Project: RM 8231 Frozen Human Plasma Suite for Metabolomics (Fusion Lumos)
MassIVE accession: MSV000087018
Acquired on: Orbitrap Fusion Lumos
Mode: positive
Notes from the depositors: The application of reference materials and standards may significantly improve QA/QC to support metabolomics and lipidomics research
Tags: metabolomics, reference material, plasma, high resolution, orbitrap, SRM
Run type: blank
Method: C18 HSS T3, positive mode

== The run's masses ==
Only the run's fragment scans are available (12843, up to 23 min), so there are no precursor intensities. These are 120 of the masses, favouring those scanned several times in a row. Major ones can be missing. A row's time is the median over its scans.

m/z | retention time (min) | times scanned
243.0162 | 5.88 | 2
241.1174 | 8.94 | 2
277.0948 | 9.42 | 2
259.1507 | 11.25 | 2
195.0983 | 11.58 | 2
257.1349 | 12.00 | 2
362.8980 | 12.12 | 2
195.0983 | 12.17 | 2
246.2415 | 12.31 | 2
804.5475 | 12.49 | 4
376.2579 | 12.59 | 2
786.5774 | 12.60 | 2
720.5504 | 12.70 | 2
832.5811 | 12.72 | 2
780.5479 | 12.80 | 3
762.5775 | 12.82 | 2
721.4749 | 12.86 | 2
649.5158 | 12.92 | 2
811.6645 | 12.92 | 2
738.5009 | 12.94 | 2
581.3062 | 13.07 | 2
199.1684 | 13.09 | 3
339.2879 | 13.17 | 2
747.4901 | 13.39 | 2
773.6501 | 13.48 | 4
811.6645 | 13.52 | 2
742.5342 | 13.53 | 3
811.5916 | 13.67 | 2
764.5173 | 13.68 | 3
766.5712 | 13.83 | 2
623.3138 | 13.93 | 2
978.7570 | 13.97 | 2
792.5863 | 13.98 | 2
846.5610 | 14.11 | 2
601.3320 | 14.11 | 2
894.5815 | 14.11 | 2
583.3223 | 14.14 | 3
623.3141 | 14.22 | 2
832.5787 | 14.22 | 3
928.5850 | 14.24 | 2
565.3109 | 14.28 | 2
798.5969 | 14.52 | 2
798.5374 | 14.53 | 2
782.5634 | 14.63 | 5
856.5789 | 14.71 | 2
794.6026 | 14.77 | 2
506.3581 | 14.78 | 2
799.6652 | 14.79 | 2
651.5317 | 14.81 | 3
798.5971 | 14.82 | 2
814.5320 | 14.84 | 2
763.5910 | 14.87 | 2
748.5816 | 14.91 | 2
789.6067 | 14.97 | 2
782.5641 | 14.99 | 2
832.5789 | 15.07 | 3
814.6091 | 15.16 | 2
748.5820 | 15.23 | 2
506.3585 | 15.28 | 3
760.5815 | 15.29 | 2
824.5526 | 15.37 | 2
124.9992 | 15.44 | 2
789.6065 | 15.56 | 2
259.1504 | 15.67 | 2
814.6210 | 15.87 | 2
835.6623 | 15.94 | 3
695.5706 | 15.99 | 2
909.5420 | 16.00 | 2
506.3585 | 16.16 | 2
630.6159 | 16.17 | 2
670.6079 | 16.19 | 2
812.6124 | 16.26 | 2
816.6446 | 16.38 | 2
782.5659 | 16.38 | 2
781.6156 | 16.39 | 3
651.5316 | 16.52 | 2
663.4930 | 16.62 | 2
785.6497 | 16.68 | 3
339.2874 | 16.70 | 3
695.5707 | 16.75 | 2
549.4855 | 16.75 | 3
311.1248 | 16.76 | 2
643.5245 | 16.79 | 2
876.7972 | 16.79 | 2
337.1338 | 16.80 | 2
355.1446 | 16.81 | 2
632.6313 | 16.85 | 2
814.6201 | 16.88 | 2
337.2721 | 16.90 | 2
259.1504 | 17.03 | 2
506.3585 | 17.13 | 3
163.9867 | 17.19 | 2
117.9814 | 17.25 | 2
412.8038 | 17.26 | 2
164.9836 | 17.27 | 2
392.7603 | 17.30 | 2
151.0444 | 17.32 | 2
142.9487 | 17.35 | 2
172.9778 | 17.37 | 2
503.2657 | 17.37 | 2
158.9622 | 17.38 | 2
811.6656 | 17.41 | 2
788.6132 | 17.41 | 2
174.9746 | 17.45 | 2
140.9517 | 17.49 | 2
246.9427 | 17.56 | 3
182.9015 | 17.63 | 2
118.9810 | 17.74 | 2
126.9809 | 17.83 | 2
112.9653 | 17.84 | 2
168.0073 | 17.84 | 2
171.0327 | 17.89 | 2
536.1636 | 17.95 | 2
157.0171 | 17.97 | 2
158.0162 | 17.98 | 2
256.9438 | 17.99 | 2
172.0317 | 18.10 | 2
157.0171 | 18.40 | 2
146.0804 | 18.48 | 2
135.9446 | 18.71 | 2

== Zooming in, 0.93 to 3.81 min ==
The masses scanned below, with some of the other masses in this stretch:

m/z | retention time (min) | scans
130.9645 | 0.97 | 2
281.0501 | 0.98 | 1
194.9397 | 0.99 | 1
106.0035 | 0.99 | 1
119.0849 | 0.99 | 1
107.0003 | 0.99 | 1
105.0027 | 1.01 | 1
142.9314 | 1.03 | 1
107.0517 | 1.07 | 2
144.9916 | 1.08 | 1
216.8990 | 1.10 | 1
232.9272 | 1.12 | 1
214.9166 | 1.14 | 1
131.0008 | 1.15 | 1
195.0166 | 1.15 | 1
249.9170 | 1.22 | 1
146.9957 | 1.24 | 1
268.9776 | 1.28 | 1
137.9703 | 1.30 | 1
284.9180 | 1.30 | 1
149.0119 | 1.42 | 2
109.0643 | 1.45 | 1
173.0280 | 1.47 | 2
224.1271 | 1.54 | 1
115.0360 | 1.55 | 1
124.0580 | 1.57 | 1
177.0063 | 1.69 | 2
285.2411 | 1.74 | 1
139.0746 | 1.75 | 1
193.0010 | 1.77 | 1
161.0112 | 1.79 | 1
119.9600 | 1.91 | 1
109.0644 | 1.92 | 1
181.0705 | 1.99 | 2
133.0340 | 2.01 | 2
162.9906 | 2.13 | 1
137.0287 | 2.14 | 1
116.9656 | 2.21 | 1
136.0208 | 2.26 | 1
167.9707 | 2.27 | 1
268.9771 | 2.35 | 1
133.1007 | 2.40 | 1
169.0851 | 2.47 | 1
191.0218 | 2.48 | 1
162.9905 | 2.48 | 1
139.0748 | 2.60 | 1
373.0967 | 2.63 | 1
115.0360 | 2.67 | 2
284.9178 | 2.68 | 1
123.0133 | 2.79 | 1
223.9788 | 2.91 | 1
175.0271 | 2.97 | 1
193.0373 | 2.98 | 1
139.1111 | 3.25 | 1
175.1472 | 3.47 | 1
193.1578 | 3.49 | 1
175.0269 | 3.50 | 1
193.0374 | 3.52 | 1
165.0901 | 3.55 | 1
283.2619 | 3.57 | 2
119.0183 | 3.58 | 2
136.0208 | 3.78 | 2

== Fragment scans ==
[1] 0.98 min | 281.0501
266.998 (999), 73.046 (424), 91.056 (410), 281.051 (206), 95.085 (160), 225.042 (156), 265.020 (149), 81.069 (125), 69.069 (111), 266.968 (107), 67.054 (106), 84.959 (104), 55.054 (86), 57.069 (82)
Likely siloxane background ion. Confidence 0.95.

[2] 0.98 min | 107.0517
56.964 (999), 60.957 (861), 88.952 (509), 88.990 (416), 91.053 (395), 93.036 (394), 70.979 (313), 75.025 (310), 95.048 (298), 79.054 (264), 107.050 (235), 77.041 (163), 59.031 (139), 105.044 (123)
Ion formula probably C4H11OS+. The call may need more than this one scan. Some main peaks are unassigned, so the spectrum may be mixed.

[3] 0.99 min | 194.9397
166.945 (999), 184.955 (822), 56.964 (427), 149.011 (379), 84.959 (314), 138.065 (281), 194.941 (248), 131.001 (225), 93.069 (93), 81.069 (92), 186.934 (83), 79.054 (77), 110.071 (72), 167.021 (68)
Losses from the precursor: CO to 166.945.

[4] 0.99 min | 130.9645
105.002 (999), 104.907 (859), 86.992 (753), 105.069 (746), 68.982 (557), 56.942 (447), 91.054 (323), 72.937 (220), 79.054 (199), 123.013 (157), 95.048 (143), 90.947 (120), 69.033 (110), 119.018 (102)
Likely inorganic or metal-containing ion. This scan alone may not settle the call. Confidence 0.69.

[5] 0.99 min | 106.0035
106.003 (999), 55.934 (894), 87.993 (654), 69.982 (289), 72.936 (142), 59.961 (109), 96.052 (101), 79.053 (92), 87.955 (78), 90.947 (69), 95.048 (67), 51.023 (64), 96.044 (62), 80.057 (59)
Losses from the precursor: H2O to 87.993, 2 H2O to 69.982, C2H6O to 59.961. By mass alone: 51.023 C4H3+.

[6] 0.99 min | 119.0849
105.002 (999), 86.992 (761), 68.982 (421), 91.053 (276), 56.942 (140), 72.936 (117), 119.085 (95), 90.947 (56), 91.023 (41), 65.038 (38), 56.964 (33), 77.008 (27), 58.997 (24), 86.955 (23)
Ion formula probably C9H11+. Another ion of the same compound would help confirm this. Some main peaks are unassigned, so the spectrum may be mixed.

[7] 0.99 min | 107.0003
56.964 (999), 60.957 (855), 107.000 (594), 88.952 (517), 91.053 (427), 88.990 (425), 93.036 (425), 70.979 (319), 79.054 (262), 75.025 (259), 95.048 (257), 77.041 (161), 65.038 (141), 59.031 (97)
Losses from the precursor: H2O to 88.990, 2 H2O to 70.979.

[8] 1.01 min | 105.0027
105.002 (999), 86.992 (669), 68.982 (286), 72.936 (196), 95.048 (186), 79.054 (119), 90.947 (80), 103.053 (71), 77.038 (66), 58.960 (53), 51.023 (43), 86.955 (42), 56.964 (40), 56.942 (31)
Losses from the precursor: H2O to 86.992, 2 H2O to 68.982.

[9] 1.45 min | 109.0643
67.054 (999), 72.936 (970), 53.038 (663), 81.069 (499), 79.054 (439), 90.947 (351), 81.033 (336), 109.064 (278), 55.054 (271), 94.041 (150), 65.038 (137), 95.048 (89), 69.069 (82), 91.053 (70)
C7H9O+; most likely C7H8O as [M+H]+. No structure assigned. Confidence 0.86.
Peaks: 53.038 C4H5+ (C3H4O lost); 55.054 C4H7+ (C3H2O lost); 65.038 C5H5+ (C2H4O lost); 67.054 C5H7+ (C2H2O lost); 79.054 C6H7+ (CH2O lost); 81.033 C5H5O+ (C2H4 lost); 81.069 C6H9+ (CO lost); 91.053 C7H7+ (H2O lost); 94.041 C6H6O+•; 95.048 C6H7O+ (CH2 lost); 109.064 C7H9O+ (precursor)

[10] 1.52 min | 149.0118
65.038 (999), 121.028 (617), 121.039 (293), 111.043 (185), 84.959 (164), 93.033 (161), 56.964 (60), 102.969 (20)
Unassigned.

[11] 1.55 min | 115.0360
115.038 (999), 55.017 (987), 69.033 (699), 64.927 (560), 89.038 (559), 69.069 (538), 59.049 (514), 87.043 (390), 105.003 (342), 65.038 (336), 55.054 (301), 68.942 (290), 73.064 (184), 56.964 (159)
By mass alone: 59.049 C3H7O+.

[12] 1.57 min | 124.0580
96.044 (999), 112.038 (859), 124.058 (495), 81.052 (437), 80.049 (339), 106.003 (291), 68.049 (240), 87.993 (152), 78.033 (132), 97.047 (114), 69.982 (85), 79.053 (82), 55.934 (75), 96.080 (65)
Composition C6H7N2O+; not identified further. What was isolated is the M+1 isotope of that ion.

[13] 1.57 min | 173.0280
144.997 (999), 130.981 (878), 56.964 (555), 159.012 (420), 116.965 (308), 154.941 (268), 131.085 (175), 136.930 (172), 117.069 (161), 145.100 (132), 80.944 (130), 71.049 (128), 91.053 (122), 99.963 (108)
Likely inorganic or metal-containing ion. This scan alone may not settle the call. Confidence 0.78.

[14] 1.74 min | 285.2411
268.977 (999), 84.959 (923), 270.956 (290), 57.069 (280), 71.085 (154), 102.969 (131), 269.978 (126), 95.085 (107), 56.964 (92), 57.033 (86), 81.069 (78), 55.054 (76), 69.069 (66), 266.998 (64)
Composition C17H33O3+; not identified further. This scan alone may not settle the call. Some main peaks are unassigned, so the spectrum may be mixed.

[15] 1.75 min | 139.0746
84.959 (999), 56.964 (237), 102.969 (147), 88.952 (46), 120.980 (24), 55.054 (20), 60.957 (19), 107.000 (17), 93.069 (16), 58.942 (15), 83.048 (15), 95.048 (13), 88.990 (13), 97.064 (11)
Ion formula probably C8H11O2+. Some main peaks are unassigned, so the spectrum may be mixed.

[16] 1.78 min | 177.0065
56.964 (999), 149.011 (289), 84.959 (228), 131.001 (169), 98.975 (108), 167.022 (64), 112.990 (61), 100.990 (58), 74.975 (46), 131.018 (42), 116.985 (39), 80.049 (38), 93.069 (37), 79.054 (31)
Likely calcium adduct ion: CaC4H9O5+. Confidence 0.90.

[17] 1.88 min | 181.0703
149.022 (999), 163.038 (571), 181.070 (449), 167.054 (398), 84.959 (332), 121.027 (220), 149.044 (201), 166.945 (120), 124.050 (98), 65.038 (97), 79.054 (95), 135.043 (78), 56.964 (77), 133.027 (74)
C7H9N4O2+; most likely C7H8N4O2 as [M+H]+. No structure assigned.

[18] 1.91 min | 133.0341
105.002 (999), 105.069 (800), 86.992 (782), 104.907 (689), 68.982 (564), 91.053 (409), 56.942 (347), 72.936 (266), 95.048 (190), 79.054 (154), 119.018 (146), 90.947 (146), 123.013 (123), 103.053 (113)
Likely magnesium adduct ion: MgC3H9O4+. Confidence 0.97.

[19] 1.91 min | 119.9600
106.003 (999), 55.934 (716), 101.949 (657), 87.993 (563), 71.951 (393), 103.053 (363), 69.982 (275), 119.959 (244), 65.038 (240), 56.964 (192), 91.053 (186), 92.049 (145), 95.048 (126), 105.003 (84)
Losses from the precursor: H2O to 101.949.

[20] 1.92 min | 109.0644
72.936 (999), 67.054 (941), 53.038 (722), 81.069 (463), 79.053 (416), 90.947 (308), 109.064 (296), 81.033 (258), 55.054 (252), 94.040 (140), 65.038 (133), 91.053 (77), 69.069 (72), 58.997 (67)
C7H9O+; most likely C7H8O as [M+H]+. No structure assigned. Confidence 0.86.
Peaks: 53.038 C4H5+ (C3H4O lost); 55.054 C4H7+ (C3H2O lost); 65.038 C5H5+ (C2H4O lost); 67.054 C5H7+ (C2H2O lost); 79.053 C6H7+ (CH2O lost); 81.033 C5H5O+ (C2H4 lost); 81.069 C6H9+ (CO lost); 91.053 C7H7+ (H2O lost); 94.040 C6H6O+•; 109.064 C7H9O+ (precursor)

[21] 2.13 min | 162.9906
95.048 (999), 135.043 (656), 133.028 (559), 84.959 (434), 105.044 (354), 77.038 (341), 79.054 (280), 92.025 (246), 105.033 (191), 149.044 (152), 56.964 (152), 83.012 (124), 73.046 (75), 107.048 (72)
Likely calcium adduct ion: CaC3H7O5+. Confidence 0.51.

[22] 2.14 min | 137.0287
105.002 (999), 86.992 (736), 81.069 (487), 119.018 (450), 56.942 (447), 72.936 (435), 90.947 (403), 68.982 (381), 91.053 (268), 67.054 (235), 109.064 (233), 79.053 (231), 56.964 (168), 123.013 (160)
Losses from the precursor: H2O to 119.018, CH4O to 105.002. By mass alone: 91.053 C7H7+. Commonly read as 91.053 (benzyl or tropylium), though other structures fit.

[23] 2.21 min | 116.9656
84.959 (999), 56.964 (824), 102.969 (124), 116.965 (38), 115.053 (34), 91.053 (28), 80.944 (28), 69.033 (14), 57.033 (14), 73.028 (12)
Likely inorganic or metal-containing ion. Confidence 0.80.

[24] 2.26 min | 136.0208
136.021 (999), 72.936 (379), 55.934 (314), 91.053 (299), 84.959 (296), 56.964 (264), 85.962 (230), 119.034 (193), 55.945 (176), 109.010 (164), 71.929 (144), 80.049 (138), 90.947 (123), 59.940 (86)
Ion formula probably C7H6NS+. The call may need more than this one scan. Some main peaks are unassigned, so the spectrum may be mixed.

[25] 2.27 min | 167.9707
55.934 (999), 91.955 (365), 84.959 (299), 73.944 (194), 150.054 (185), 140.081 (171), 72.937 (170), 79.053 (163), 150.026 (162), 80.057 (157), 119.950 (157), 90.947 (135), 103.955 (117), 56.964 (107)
Likely inorganic or metal-containing ion. Confidence 0.80.

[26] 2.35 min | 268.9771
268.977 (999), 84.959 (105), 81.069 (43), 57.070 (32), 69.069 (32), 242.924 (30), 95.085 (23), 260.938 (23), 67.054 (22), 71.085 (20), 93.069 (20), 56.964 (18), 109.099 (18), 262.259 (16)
By mass alone: 67.054 C5H7+, 57.070 C4H9+.

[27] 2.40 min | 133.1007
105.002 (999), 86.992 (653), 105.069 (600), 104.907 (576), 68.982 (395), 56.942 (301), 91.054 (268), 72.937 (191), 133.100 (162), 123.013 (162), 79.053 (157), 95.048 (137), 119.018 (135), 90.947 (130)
Ion formula probably C10H13+. This scan alone may not settle the call. Some main peaks are unassigned, so the spectrum may be mixed.

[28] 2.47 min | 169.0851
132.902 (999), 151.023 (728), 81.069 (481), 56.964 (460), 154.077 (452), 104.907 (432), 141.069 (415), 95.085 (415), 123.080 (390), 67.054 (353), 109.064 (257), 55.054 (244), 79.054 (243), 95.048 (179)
Losses from the precursor: CH2O2 to 123.080, C2H4O2 to 109.064, C2H2O3 to 95.085. By mass alone: 123.080 C8H11O+, 109.064 C7H9O+, 95.085 C7H11+, 95.048 C6H7O+, 81.069 C6H9+, 79.054 C6H7+, 67.054 C5H7+, 55.054 C4H7+.

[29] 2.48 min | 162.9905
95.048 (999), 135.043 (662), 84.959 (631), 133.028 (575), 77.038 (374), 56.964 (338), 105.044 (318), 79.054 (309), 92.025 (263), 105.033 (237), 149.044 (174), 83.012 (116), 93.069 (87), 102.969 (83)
Likely calcium adduct ion: CaC3H7O5+. Confidence 0.51.

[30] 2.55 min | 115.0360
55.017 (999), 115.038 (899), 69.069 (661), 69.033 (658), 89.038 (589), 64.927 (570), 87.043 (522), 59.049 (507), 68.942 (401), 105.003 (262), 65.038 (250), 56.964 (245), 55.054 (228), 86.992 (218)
By mass alone: 59.049 C3H7O+.

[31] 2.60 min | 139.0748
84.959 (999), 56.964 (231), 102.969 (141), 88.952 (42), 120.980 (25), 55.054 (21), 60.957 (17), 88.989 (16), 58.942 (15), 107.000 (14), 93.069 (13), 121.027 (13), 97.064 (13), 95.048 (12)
Ion formula probably C8H11O2+. Some main peaks are unassigned, so the spectrum may be mixed.

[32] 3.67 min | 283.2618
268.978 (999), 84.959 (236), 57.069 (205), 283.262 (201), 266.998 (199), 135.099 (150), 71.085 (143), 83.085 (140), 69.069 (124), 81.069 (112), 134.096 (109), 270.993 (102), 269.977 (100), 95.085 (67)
Ion formula probably C18H35O2+.

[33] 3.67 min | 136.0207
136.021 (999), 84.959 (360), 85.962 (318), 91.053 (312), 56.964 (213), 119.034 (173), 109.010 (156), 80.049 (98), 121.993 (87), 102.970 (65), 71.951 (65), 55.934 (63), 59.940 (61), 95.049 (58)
Ion formula probably C7H6NS+. The call may need more than this one scan.

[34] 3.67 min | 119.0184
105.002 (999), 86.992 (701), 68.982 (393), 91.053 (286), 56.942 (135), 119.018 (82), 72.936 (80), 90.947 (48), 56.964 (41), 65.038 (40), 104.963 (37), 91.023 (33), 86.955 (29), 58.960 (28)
Likely magnesium adduct ion: MgC2H7O4+. Confidence 0.87.

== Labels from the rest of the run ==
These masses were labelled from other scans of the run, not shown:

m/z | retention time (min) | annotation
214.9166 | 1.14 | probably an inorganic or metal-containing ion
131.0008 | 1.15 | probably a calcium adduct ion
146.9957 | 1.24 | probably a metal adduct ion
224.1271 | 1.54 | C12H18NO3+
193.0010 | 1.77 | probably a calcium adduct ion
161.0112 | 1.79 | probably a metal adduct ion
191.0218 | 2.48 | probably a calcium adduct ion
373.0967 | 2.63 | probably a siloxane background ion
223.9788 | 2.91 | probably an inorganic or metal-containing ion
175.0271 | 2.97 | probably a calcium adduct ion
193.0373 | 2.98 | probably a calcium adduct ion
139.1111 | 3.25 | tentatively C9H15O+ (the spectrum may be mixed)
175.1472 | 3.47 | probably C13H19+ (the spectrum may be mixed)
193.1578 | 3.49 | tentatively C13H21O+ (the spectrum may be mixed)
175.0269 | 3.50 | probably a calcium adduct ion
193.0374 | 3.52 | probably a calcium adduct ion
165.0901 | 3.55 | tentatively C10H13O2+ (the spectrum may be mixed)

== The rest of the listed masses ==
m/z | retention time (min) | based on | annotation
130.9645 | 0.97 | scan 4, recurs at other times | probably an inorganic or metal-containing ion (perhaps background, or a peak's tail)
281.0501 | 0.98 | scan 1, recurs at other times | probably a siloxane background ion (perhaps background, or a peak's tail)
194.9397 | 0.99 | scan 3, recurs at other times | unlabelled (perhaps background, or a peak's tail)
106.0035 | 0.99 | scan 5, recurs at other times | unlabelled (perhaps background, or a peak's tail)
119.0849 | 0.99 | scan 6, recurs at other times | tentatively C9H11+ (the spectrum may be mixed) (perhaps background, or a peak's tail)
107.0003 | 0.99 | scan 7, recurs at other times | unlabelled (perhaps background, or a peak's tail)
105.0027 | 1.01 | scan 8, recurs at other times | unlabelled (perhaps background, or a peak's tail)
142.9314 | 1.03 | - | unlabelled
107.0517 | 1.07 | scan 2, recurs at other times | tentatively C4H11OS+ (the spectrum may be mixed) (perhaps background, or a peak's tail)
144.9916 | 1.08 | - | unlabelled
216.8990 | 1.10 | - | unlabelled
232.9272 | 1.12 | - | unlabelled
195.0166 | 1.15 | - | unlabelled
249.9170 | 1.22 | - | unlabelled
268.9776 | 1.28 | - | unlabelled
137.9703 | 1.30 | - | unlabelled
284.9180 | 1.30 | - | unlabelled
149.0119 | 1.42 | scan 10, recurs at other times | unlabelled (perhaps background, or a peak's tail)
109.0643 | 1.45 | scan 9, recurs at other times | probably C7H8O [M+H]+ (perhaps background, or a peak's tail)
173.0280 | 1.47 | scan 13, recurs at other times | probably an inorganic or metal-containing ion (perhaps background, or a peak's tail)
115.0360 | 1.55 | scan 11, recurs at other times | unlabelled (perhaps background, or a peak's tail)
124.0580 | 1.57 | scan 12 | perhaps an isotope peak of C6H7N2O+
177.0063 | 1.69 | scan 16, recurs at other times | probably a calcium adduct ion (perhaps background, or a peak's tail)
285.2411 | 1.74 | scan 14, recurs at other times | probably C17H33O3+ (the spectrum may be mixed) (perhaps background, or a peak's tail)
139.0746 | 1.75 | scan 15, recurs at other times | tentatively C8H11O2+ (the spectrum may be mixed) (perhaps background, or a peak's tail)
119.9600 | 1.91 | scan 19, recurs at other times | unlabelled (perhaps background, or a peak's tail)
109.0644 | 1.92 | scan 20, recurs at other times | probably C7H8O [M+H]+ (perhaps background, or a peak's tail)
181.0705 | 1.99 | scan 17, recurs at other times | probably C7H8N4O2 [M+H]+ (perhaps background, or a peak's tail)
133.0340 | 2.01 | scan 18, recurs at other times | probably a magnesium adduct ion (perhaps background, or a peak's tail)
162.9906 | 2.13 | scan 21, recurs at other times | probably a calcium adduct ion (perhaps background, or a peak's tail)
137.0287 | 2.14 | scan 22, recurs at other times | unlabelled (perhaps background, or a peak's tail)
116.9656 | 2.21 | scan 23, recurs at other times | probably an inorganic or metal-containing ion (perhaps background, or a peak's tail)
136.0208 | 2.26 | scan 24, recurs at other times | tentatively C7H6NS+ (the spectrum may be mixed) (perhaps background, or a peak's tail)
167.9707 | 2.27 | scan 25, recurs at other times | probably an inorganic or metal-containing ion (perhaps background, or a peak's tail)
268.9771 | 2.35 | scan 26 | unlabelled
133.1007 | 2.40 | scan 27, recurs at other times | tentatively C10H13+ (the spectrum may be mixed) (perhaps background, or a peak's tail)
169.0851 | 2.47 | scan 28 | unlabelled
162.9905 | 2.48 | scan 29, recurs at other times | probably a calcium adduct ion (perhaps background, or a peak's tail)
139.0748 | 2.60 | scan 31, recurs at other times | tentatively C8H11O2+ (the spectrum may be mixed) (perhaps background, or a peak's tail)
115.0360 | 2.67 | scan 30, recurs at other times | unlabelled (perhaps background, or a peak's tail)
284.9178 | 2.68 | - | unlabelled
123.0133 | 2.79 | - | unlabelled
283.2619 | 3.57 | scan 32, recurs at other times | tentatively C18H35O2+ (perhaps background, or a peak's tail)
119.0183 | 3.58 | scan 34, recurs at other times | probably a magnesium adduct ion (perhaps background, or a peak's tail)
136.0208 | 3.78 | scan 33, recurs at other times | tentatively C7H6NS+ (perhaps background, or a peak's tail)